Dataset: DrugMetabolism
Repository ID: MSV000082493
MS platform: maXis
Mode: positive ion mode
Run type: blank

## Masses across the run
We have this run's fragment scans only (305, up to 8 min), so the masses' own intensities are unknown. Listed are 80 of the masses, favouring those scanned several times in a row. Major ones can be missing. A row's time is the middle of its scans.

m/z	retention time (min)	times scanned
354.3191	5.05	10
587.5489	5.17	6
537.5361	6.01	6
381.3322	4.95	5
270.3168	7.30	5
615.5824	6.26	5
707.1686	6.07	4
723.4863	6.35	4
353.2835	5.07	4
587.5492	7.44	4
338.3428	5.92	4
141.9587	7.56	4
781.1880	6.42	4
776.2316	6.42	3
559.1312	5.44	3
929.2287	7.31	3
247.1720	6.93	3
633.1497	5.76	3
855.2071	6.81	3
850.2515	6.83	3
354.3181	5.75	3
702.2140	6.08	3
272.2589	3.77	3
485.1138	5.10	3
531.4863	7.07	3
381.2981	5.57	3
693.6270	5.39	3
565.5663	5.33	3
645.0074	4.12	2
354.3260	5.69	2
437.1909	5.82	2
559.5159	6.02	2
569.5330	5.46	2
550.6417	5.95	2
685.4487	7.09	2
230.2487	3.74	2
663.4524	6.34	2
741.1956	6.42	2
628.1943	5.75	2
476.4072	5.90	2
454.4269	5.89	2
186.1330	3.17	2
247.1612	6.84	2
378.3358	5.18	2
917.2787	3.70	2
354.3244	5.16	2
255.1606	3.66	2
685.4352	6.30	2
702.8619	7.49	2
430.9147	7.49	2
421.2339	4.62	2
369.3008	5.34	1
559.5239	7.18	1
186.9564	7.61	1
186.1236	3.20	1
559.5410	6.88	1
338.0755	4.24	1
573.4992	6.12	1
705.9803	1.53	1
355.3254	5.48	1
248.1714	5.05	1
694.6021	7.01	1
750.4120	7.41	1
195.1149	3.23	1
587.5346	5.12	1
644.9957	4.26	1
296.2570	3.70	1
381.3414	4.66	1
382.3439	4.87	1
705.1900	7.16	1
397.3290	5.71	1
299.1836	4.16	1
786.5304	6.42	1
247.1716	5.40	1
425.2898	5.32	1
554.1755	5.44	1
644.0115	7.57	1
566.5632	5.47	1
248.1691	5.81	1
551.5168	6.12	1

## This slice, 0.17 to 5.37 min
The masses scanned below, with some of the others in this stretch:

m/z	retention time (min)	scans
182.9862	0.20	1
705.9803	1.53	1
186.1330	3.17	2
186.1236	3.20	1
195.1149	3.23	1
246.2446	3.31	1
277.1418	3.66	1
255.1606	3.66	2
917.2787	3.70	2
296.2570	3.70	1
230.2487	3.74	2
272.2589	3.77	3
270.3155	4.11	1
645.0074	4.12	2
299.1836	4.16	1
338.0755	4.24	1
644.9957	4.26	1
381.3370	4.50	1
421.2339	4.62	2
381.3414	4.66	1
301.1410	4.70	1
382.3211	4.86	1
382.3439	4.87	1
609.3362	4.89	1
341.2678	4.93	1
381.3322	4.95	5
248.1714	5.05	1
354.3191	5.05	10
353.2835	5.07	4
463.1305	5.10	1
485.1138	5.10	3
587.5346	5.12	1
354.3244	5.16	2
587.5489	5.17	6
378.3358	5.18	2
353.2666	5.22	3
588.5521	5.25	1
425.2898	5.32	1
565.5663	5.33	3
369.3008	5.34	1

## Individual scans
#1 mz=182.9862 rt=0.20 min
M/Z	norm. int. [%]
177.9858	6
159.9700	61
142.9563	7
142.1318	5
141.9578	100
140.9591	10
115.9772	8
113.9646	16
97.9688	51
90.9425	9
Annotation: Likely inorganic or metal-containing ion.

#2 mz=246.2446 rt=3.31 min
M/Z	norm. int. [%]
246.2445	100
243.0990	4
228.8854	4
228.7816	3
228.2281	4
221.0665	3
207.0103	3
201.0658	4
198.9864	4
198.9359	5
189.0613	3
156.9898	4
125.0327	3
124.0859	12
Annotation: The ion is C14H32NO2+. This scan alone may not settle the call.

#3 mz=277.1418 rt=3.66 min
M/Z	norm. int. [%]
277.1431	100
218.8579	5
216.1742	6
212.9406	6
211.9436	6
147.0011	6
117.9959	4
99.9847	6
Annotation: Best ion formula, uncertain: C16H21O4+. This scan alone may not settle the call.

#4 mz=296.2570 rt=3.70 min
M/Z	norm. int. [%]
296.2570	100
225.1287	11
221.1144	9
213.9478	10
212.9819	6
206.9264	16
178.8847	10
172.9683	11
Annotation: The ion is C16H35NNaO2+. This ion alone may not settle the call.

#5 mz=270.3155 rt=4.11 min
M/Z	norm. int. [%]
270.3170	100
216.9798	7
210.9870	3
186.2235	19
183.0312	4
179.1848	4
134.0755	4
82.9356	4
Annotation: The ion is C18H40N+. This scan alone may not settle the call.

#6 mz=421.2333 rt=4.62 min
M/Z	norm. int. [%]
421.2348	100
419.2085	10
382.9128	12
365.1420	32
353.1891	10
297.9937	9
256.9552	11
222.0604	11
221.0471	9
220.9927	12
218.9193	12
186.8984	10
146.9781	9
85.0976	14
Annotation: The ion is C18H39NaO7P+. This scan alone may not settle the call. Some main peaks are unassigned, so the spectrum may be mixed.

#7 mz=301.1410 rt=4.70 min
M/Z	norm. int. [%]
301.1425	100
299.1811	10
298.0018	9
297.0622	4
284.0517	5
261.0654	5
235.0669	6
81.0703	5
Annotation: Best ion formula, uncertain: C16H22NaO4+. This scan alone may not settle the call.

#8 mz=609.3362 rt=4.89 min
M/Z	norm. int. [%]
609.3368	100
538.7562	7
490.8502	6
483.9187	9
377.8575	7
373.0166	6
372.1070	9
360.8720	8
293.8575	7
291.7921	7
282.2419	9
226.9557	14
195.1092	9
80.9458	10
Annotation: The ion is C34H50NaO8+. This ion alone may not settle the call.

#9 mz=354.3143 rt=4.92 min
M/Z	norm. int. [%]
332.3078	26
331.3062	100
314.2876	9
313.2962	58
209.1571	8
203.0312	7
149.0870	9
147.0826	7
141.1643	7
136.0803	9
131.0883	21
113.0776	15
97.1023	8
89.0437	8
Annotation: Low-mass fragments fit 141.1643 C10H21+, 97.1023 C7H13+.

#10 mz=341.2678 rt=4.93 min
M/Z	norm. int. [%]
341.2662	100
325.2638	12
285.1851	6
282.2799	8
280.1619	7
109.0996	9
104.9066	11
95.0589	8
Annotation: The ion is C18H38NaO4+. This ion alone may not settle the call.

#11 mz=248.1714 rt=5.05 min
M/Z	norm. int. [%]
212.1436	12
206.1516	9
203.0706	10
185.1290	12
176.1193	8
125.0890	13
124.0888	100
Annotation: Best ion formula, uncertain: C12H19N6+. The selected precursor is its M+1 isotope peak.

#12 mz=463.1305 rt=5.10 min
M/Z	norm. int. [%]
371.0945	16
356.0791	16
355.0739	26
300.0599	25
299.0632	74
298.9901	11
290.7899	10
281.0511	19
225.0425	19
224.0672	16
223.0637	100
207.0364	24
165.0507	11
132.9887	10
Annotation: Tentative formulas, best first: C16H23N4O12+ 0.12. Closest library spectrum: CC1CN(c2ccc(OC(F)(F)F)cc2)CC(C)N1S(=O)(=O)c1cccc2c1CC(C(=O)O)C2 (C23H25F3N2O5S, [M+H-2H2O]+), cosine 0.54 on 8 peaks; too weak to name it.

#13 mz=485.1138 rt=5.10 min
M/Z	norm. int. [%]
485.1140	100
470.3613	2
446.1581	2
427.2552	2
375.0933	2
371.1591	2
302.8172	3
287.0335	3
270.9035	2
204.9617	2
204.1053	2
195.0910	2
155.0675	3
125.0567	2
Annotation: Best ion formula, uncertain: C23H21F3N2NaO3S+. This ion alone may not settle the call.

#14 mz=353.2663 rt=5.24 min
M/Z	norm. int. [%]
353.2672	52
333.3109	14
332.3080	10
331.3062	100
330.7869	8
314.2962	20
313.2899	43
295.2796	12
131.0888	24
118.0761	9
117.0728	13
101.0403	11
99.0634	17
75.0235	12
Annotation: Best ion formula, uncertain: C19H38NaO4+. This ion alone may not settle the call. Some main peaks are unassigned, so the spectrum may be mixed.

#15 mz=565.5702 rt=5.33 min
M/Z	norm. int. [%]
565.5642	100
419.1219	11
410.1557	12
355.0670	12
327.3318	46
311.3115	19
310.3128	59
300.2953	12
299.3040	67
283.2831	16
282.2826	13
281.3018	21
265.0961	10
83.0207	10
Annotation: The ion is C36H73N2O2+. This scan alone may not settle the call.

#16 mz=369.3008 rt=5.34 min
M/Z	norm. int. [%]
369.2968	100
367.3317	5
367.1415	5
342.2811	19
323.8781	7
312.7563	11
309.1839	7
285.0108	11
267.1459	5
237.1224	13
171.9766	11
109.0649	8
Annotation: Best ion formula, uncertain: C20H42NaO4+. This ion alone may not settle the call.

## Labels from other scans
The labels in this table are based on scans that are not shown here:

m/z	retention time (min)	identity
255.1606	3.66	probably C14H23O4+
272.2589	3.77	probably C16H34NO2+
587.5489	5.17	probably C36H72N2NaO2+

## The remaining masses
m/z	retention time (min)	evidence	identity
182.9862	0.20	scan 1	probably an inorganic or metal-containing ion
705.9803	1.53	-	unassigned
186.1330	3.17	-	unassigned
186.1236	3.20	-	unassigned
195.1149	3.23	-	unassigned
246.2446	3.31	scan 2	probably C14H32NO2+
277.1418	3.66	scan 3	tentatively C16H21O4+
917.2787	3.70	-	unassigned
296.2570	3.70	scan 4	probably C16H35NNaO2+
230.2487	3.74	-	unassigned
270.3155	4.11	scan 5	probably C18H40N+
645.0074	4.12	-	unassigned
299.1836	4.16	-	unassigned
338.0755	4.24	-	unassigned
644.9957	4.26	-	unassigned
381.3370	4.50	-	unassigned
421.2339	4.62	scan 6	probably C18H39NaO7P+ (the spectrum may be mixed)
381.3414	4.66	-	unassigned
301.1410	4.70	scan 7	tentatively C16H22NaO4+
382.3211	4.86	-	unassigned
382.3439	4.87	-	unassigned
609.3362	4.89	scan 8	probably C34H50NaO8+
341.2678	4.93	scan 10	probably C18H38NaO4+
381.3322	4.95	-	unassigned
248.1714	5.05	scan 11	perhaps an isotope peak of C12H19N6+
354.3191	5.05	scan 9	unassigned
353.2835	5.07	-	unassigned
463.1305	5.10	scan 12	unassigned
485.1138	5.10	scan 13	tentatively C23H21F3N2NaO3S+
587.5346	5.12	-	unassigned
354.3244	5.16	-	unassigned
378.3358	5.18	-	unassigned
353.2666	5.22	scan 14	tentatively C19H38NaO4+ (the spectrum may be mixed)
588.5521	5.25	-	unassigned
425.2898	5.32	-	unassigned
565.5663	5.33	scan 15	probably C36H73N2O2+
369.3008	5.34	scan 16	tentatively C20H42NaO4+